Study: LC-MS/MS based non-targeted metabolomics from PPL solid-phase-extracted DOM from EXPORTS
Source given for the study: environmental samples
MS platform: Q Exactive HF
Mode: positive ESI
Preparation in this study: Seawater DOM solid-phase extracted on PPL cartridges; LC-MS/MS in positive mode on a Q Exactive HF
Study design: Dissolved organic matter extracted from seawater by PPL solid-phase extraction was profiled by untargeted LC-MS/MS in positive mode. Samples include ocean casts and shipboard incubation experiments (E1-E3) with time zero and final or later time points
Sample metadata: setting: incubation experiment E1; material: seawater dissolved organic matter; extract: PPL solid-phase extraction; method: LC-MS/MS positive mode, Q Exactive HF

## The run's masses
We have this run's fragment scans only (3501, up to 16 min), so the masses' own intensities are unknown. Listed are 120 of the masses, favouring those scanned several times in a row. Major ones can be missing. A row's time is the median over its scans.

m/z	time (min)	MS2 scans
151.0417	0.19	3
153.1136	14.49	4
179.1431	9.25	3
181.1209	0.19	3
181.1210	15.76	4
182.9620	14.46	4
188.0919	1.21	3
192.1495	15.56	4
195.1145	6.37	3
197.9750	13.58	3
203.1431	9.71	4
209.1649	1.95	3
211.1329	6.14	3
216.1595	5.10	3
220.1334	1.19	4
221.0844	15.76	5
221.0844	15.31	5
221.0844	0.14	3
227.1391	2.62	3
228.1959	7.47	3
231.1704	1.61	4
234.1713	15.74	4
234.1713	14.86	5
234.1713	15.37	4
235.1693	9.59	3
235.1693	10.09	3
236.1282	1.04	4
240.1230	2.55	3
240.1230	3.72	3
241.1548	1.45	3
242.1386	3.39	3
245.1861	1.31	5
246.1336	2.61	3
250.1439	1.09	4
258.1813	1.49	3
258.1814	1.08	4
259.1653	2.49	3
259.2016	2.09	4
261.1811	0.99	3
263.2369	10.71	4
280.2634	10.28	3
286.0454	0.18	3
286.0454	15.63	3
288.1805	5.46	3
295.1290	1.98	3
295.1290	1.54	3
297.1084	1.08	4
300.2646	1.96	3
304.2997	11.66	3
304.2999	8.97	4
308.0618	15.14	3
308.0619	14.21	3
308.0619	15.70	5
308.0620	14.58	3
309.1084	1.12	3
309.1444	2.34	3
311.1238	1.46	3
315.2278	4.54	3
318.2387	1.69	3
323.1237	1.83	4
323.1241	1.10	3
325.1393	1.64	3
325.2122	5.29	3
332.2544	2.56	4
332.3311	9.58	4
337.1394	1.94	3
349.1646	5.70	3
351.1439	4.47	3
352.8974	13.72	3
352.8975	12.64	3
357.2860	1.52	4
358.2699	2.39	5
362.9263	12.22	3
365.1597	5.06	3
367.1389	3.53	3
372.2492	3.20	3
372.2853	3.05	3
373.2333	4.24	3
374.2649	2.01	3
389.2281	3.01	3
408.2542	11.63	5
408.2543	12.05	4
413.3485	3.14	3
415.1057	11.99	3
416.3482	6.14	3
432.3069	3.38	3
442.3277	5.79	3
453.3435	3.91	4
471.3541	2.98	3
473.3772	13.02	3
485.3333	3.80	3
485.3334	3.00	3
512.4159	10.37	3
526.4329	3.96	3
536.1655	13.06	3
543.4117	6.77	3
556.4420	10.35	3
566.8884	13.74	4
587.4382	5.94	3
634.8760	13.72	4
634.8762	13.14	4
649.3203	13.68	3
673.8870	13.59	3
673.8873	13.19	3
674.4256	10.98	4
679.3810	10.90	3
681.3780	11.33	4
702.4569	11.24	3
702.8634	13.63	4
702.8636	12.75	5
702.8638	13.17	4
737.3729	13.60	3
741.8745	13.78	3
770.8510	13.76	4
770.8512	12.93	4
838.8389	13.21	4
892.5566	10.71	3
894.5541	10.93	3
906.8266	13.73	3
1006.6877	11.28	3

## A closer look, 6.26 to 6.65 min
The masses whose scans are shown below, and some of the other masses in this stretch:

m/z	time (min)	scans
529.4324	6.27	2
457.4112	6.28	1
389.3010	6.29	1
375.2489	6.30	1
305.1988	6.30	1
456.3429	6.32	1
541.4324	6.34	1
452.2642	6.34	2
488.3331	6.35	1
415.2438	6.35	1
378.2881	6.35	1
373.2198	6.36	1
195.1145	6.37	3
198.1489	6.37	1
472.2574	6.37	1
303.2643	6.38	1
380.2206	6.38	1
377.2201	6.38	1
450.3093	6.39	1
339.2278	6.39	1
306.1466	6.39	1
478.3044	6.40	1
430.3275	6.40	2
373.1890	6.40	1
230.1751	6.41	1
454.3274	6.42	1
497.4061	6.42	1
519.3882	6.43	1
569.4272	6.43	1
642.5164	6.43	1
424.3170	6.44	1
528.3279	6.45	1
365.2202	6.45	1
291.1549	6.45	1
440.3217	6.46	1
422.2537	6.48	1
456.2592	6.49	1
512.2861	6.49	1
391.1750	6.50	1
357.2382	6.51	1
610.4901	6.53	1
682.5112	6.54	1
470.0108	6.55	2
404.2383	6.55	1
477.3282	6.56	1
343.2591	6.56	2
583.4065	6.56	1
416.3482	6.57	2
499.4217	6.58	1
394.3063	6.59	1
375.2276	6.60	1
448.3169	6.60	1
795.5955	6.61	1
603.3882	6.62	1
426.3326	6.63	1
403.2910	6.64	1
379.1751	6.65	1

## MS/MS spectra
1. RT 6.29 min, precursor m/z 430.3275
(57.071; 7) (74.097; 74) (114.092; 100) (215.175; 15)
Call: Ranked ion formulas (unconfirmed): C22H44N3O5+, score 0.82. If right, neutral C22H43N3O5, [M+H]+. Under C22H44N3O5+: assigned product ions: 215.175 C11H23N2O2+, 114.092 C6H12NO+, 74.097 C4H12N+, 57.071 C4H9+. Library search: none.

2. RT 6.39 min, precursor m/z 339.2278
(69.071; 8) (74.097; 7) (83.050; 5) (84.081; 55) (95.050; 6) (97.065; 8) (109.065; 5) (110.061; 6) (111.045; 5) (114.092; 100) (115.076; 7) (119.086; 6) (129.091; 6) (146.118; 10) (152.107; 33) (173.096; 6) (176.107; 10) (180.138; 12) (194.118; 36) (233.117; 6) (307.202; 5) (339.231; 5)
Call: Composition C18H31N2O4+; not identified further.
Peaks:
  339.231 C18H31N2O4+ precursor
  307.202 C17H27N2O3+ (loss of CH4O)
  194.118 C11H16NO2+
  180.138 C11H18NO+
  176.107 C11H14NO+
  173.096 C12H13O+
  152.107 C9H14NO+
  146.118 C7H16NO2+
  129.091 C7H13O2+
  119.086 C9H11+
  115.076 C6H11O2+
  114.092 C6H12NO+
  111.045 C6H7O2+
  110.061 C6H8NO+
  109.065 C7H9O+
  97.065 C6H9O+
  95.050 C6H7O+
  84.081 C5H10N+
  83.050 C5H7O+
  74.097 C4H12N+
  69.071 C5H9+

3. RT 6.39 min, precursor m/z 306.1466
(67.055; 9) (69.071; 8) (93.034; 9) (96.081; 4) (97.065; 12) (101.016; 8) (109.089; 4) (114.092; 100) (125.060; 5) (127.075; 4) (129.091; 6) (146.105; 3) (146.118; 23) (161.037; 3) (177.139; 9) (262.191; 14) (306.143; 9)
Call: Tentative composition C14H25ClNO4+.
Peaks:
  146.118 C7H16NO2+
  129.091 C7H13O2+
  127.075 C7H11O2+
  125.060 C7H9O2+
  114.092 C6H12NO+
  101.016 C5H6Cl+
  97.065 C6H9O+
  93.034 C6H5O+
  69.071 C5H9+
  67.055 C5H7+

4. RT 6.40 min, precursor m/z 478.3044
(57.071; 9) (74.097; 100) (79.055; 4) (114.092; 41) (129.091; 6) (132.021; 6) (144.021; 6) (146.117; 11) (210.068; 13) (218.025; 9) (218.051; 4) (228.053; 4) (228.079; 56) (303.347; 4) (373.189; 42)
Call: Low-mass fragments fit 129.091 C7H13O2+, 114.092 C6H12NO+, 74.097 C4H12N+. Formula: undetermined. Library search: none.

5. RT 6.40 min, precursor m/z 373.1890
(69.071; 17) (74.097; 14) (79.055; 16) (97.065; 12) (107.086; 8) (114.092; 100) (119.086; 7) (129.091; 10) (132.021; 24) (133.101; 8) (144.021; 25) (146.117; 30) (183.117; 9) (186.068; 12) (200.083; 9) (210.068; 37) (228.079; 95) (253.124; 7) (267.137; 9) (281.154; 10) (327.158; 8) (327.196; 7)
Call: Low-mass fragments fit 133.101 C10H13+, 129.091 C7H13O2+, 119.086 C9H11+, 114.092 C6H12NO+, 107.086 C8H11+, 97.065 C6H9O+, 79.055 C6H7+, 74.097 C4H12N+, 69.071 C5H9+. Formula: undetermined. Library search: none.

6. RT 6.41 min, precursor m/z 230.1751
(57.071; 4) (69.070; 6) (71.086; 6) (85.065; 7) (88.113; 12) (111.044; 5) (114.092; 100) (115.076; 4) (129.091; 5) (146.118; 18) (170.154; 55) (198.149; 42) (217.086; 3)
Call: Likely formula C12H23NO3 ([M+H]+, ion C12H24NO3+).
Chance of each structure for C12H23NO3 [M+H]+:
  6-(hexanoylamino)hexanoic acid, CCCCCC(=O)NCCCCCC(=O)O (11%)
  methyl 6-(pentanoylamino)hexanoate, CCCCC(=O)NCCCCCC(=O)OC (7%)
  other (82%)
Peaks:
  198.149 C11H20NO2+ (loss of CH4O)
  170.154 C10H20NO+ (loss of C2H4O2)
  146.118 C7H16NO2+ (loss of C5H8O)
  129.091 C7H13O2+
  114.092 C6H12NO+
  111.044 C6H7O2+
  88.113 C5H14N+
  85.065 C5H9O+
  71.086 C5H11+
  69.070 C5H9+
  57.071 C4H9+

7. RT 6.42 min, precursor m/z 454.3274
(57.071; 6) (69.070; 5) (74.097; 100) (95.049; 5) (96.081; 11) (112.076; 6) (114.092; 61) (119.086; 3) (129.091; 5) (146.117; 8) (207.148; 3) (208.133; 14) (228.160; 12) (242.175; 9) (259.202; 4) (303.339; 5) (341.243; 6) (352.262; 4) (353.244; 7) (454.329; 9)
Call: Ranked ion formulas (unconfirmed): C24H44N3O5+, score 0.62. If right, neutral C24H43N3O5, [M+H]+. Under C24H44N3O5+: fragments: 353.244 C19H33N2O4+, 242.175 C13H24NO3+, 228.160 C12H22NO3+, 208.133 C12H18NO2+, 146.117 C7H16NO2+, 129.091 C7H13O2+, 114.092 C6H12NO+, 112.076 C6H10NO+, 96.081 C6H10N+, 95.049 C6H7O+, 74.097 C4H12N+, 69.070 C5H9+, 57.071 C4H9+. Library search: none.

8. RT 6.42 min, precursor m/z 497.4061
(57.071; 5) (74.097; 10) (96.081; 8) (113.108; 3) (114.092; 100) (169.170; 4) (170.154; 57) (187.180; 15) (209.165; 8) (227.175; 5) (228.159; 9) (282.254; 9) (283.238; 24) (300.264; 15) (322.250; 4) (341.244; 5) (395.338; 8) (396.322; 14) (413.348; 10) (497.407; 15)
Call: Likely formula C27H52N4O4 ([M+H]+, ion C27H53N4O4+). Likely class: Fatty Acyls.
Peaks:
  497.407 C27H53N4O4+ precursor
  396.322 C22H42N3O3+
  341.244 C18H33N2O4+
  300.264 C16H34N3O2+
  283.238 C16H31N2O2+
  282.254 C16H32N3O+
  228.159 C12H22NO3+
  209.165 C12H21N2O+
  187.180 C10H23N2O+
  170.154 C10H20NO+
  169.170 C10H21N2+
  114.092 C6H12NO+
  96.081 C6H10N+
  74.097 C4H12N+
  57.071 C4H9+

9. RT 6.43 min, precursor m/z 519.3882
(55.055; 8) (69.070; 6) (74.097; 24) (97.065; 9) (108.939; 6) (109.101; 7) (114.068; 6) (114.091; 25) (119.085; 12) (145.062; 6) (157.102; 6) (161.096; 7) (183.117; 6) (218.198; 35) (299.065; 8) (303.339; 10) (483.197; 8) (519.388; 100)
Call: Appears at about the same time as scan 8, and together they fit one molecule, C27H52N4O4, as [M+H]+ there and [M+Na]+ here. So this ion is probably C27H52N4NaO4+.
Peaks:
  519.388 C27H52N4NaO4+ precursor
  183.117 C14H15+
  161.096 C11H13O+
  157.102 C12H13+
  119.085 C9H11+
  114.091 C6H12NO+
  109.101 C8H13+
  97.065 C6H9O+
  74.097 C4H12N+
  69.070 C5H9+
  55.055 C4H7+

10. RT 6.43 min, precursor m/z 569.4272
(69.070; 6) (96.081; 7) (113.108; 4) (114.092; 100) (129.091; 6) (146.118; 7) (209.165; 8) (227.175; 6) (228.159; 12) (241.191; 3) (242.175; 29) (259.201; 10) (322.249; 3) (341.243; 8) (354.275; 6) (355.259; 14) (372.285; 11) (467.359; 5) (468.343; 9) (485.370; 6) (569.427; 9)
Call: Likely formula C30H56N4O6 ([M+H]+, ion C30H57N4O6+). Likely class: Fatty Acyls.
Chance of each structure for C30H56N4O6 [M+H]+:
  CCCCC(=O)NCCCCCC(=O)NCCCCCC(=O)NCCCCCC(=O)NCCCCCC(=O)OC (in silico) (14%)
  other (86%)
Peaks:
  569.427 C30H57N4O6+ precursor
  485.370 C25H49N4O5+ (loss of C5H8O)
  467.359 C25H47N4O4+
  259.201 C13H27N2O3+
  242.175 C13H24NO3+
  228.159 C12H22NO3+
  227.175 C12H23N2O2+
  209.165 C12H21N2O+
  146.118 C7H16NO2+
  129.091 C7H13O2+
  114.092 C6H12NO+
  96.081 C6H10N+
  69.070 C5H9+

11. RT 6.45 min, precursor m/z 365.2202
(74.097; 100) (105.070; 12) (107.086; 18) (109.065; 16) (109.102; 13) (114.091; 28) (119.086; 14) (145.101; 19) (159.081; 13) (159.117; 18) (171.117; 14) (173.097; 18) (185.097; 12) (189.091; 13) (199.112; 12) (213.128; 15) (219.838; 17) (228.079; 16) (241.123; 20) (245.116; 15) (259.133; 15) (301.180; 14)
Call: Low-mass fragments fit 171.117 C13H15+, 159.117 C12H15+, 159.081 C11H11O+, 145.101 C11H13+, 119.086 C9H11+, 114.091 C6H12NO+, 109.102 C8H13+, 109.065 C7H9O+, 107.086 C8H11+, 105.070 C8H9+, 74.097 C4H12N+. Formula: undetermined. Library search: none.

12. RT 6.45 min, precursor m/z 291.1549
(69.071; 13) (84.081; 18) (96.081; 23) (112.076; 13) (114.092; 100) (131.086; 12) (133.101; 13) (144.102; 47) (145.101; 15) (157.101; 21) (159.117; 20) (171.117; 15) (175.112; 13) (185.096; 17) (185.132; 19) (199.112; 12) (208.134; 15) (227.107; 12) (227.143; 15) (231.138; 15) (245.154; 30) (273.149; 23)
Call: Likely formula C12H22N2O6 ([M+H]+, ion C12H23N2O6+).

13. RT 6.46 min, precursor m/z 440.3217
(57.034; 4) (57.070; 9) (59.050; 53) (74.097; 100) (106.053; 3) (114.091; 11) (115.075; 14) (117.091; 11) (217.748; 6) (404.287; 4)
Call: Tentative composition C21H46NO8+.
Peaks:
  117.091 C6H13O2+
  115.075 C6H11O2+
  59.050 C3H7O+
  57.070 C4H9+
  57.034 C3H5O+

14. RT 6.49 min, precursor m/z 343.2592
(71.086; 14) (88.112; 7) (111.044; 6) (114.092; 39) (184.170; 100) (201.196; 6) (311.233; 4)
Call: Likely formula C18H34N2O4 ([M+H]+, ion C18H35N2O4+). Likely class: Fatty Acyls.
Peaks:
  201.196 C11H25N2O+
  184.170 C11H22NO+
  114.092 C6H12NO+
  111.044 C6H7O2+
  88.112 C5H14N+
  71.086 C5H11+

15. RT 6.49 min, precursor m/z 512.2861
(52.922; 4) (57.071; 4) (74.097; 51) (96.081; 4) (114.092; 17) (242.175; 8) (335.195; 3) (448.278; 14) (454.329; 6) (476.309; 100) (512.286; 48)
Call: Low-mass fragments fit 114.092 C6H12NO+, 74.097 C4H12N+. Formula: undetermined. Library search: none.

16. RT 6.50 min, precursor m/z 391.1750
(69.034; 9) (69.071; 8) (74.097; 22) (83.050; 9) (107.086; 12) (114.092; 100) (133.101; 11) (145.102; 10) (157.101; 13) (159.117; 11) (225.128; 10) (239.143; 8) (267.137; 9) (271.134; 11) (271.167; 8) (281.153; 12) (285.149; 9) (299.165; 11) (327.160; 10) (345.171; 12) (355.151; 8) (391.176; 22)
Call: Tentative composition C21H27O7+. This spectrum alone may not be enough to confirm it.

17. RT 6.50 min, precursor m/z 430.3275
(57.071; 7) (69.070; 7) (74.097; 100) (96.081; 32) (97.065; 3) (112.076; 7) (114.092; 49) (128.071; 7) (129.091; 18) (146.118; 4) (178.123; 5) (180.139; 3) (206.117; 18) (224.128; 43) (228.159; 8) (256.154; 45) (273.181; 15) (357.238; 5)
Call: Ranked ion formulas (unconfirmed): C22H44N3O5+, score 0.61. If right, neutral C22H43N3O5, [M+H]+. Under C22H44N3O5+: fragments: 273.181 C13H25N2O4+, 256.154 C13H22NO4+, 228.159 C12H22NO3+, 224.128 C12H18NO3+, 206.117 C12H16NO2+, 178.123 C11H16NO+, 129.091 C7H13O2+, 128.071 C6H10NO2+, 114.092 C6H12NO+, 112.076 C6H10NO+, 96.081 C6H10N+, 74.097 C4H12N+, 69.070 C5H9+, 57.071 C4H9+. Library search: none.

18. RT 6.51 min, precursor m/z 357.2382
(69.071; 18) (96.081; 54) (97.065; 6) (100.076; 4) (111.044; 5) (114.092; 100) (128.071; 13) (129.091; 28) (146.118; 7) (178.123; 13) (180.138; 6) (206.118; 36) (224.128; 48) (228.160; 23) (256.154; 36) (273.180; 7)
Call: Likely formula C18H32N2O5 ([M+H]+, ion C18H33N2O5+).
Peaks:
  256.154 C13H22NO4+
  228.160 C12H22NO3+
  224.128 C12H18NO3+
  180.138 C11H18NO+
  178.123 C11H16NO+
  146.118 C7H16NO2+
  129.091 C7H13O2+
  128.071 C6H10NO2+
  114.092 C6H12NO+
  111.044 C6H7O2+
  97.065 C6H9O+
  96.081 C6H10N+
  69.071 C5H9+

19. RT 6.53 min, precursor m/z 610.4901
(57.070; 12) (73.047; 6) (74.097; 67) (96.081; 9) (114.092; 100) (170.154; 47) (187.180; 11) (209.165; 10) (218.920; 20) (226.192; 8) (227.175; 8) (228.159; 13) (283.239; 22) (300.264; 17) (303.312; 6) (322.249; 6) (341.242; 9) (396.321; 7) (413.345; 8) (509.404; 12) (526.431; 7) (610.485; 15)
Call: Low-mass fragments fit 114.092 C6H12NO+, 96.081 C6H10N+, 74.097 C4H12N+, 57.070 C4H9+. Formula: undetermined. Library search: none.

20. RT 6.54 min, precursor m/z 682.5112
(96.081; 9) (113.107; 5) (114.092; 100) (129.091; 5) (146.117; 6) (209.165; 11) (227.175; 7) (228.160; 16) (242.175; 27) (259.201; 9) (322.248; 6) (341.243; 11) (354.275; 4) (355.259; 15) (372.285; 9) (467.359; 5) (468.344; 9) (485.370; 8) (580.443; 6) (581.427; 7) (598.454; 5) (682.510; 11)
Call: Likely formula C36H67N5O7 ([M+H]+, ion C36H68N5O7+). Likely class: Fatty Acyls.
Peaks:
  682.510 C36H68N5O7+ precursor
  598.454 C31H60N5O6+ (loss of C5H8O)
  581.427 C31H57N4O6+
  485.370 C25H49N4O5+
  468.344 C25H46N3O5+
  467.359 C25H47N4O4+
  355.259 C17H33N5O3+•
  341.243 C16H31N5O3+•
  259.201 C13H27N2O3+
  242.175 C13H24NO3+
  228.160 C12H22NO3+
  209.165 C12H21N2O+
  146.117 C7H16NO2+
  129.091 C7H13O2+
  114.092 C6H12NO+
  113.107 C6H13N2+
  96.081 C6H10N+

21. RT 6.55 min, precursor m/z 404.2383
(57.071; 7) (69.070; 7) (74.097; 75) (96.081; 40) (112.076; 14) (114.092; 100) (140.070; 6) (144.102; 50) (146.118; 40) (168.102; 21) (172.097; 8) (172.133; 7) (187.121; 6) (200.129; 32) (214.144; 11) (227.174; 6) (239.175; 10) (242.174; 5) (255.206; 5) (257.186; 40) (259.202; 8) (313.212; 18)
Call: Likely formula C18H33N3O7 ([M+H]+, ion C18H34N3O7+).
Peaks:
  313.212 C16H29N2O4+ (loss of C2H5NO3)
  259.202 C13H27N2O3+
  257.186 C13H25N2O3+
  239.175 C13H23N2O2+
  214.144 C11H20NO3+
  200.129 C10H18NO3+
  172.133 C9H18NO2+
  172.097 C8H14NO3+
  168.102 C9H14NO2+
  146.118 C7H16NO2+
  144.102 C7H14NO2+
  140.070 C7H10NO2+
  114.092 C6H12NO+
  112.076 C6H10NO+
  96.081 C6H10N+
  74.097 C4H12N+
  69.070 C5H9+
  57.071 C4H9+

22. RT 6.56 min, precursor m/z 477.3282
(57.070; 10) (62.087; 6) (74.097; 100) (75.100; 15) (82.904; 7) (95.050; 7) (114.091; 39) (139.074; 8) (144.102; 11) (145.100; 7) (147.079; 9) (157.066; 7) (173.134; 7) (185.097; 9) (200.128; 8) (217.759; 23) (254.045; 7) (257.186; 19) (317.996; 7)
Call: Low-mass fragments fit 114.091 C6H12NO+, 95.050 C6H7O+, 74.097 C4H12N+, 57.070 C4H9+. Formula: undetermined. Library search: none.

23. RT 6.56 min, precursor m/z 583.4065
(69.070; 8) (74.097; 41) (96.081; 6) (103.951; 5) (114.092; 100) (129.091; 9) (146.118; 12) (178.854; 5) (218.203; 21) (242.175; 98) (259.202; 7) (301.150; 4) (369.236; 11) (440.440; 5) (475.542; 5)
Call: Tentative composition C30H55N4O7+. This ion alone may not settle the call.
Peaks:
  369.236 C14H33N4O7+
  259.202 C13H27N2O3+
  218.203 C16H26+•
  146.118 C7H16NO2+
  129.091 C7H13O2+
  114.092 C6H12NO+
  96.081 C6H10N+
  74.097 C4H12N+
  69.070 C5H9+

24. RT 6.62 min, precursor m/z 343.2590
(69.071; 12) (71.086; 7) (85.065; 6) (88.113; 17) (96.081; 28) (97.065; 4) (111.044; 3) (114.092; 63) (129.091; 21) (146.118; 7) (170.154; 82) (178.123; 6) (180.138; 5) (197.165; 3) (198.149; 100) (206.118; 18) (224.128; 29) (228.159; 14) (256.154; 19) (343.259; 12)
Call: Composition C18H35N2O4+; not identified further.
Peaks:
  343.259 C18H35N2O4+ precursor
  256.154 C13H22NO4+ (loss of C5H13N)
  228.159 C12H22NO3+
  198.149 C11H20NO2+
  180.138 C11H18NO+
  178.123 C11H16NO+
  170.154 C10H20NO+
  146.118 C7H16NO2+
  129.091 C7H13O2+
  114.092 C6H12NO+
  97.065 C6H9O+
  96.081 C6H10N+
  88.113 C5H14N+
  85.065 C5H9O+
  71.086 C5H11+
  69.071 C5H9+

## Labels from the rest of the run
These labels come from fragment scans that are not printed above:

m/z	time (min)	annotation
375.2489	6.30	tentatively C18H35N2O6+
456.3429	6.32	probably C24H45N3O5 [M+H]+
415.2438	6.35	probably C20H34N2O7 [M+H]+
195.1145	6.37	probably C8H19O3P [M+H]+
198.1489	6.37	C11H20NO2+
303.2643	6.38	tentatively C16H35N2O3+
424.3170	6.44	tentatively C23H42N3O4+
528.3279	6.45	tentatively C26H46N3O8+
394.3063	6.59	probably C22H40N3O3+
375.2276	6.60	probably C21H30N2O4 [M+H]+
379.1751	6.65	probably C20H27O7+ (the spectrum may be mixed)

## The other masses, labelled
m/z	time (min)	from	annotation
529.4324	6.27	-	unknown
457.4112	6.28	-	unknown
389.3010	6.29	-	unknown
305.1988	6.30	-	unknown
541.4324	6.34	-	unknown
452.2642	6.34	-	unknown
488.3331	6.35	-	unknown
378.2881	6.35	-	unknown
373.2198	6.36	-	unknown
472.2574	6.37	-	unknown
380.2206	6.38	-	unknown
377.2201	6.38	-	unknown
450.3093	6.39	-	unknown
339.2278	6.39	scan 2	C18H31N2O4+
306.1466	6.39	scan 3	tentatively C14H25ClNO4+
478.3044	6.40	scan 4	unknown
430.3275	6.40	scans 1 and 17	unknown
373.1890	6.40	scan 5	unknown
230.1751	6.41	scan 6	probably C12H23NO3 [M+H]+
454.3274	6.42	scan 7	unknown
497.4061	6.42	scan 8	probably C27H52N4O4 [M+H]+
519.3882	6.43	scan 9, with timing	probably [M+Na]+ of the molecule that gives 497.4061 (C27H52N4O4)
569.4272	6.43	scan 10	probably C30H56N4O6 [M+H]+
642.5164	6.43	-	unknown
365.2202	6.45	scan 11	unknown
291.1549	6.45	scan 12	probably C12H22N2O6 [M+H]+
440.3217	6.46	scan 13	tentatively C21H46NO8+
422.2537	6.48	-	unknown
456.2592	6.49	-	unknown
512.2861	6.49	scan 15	unknown
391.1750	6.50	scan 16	tentatively C21H27O7+
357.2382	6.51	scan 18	probably C18H32N2O5 [M+H]+
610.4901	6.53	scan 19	unknown
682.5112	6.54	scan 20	probably C36H67N5O7 [M+H]+
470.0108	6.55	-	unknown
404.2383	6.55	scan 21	probably C18H33N3O7 [M+H]+
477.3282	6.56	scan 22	unknown
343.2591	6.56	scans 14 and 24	probably C18H34N2O4 [M+H]+
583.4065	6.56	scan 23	tentatively C30H55N4O7+
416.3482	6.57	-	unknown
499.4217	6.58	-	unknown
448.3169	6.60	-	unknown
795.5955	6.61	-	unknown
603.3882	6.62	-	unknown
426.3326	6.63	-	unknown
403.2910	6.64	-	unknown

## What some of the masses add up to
- At 6.42 min, 2 masses probably come from one molecule, C27H52N4O4: 497.4061 [M+H]+ and 519.3882 [M+Na]+.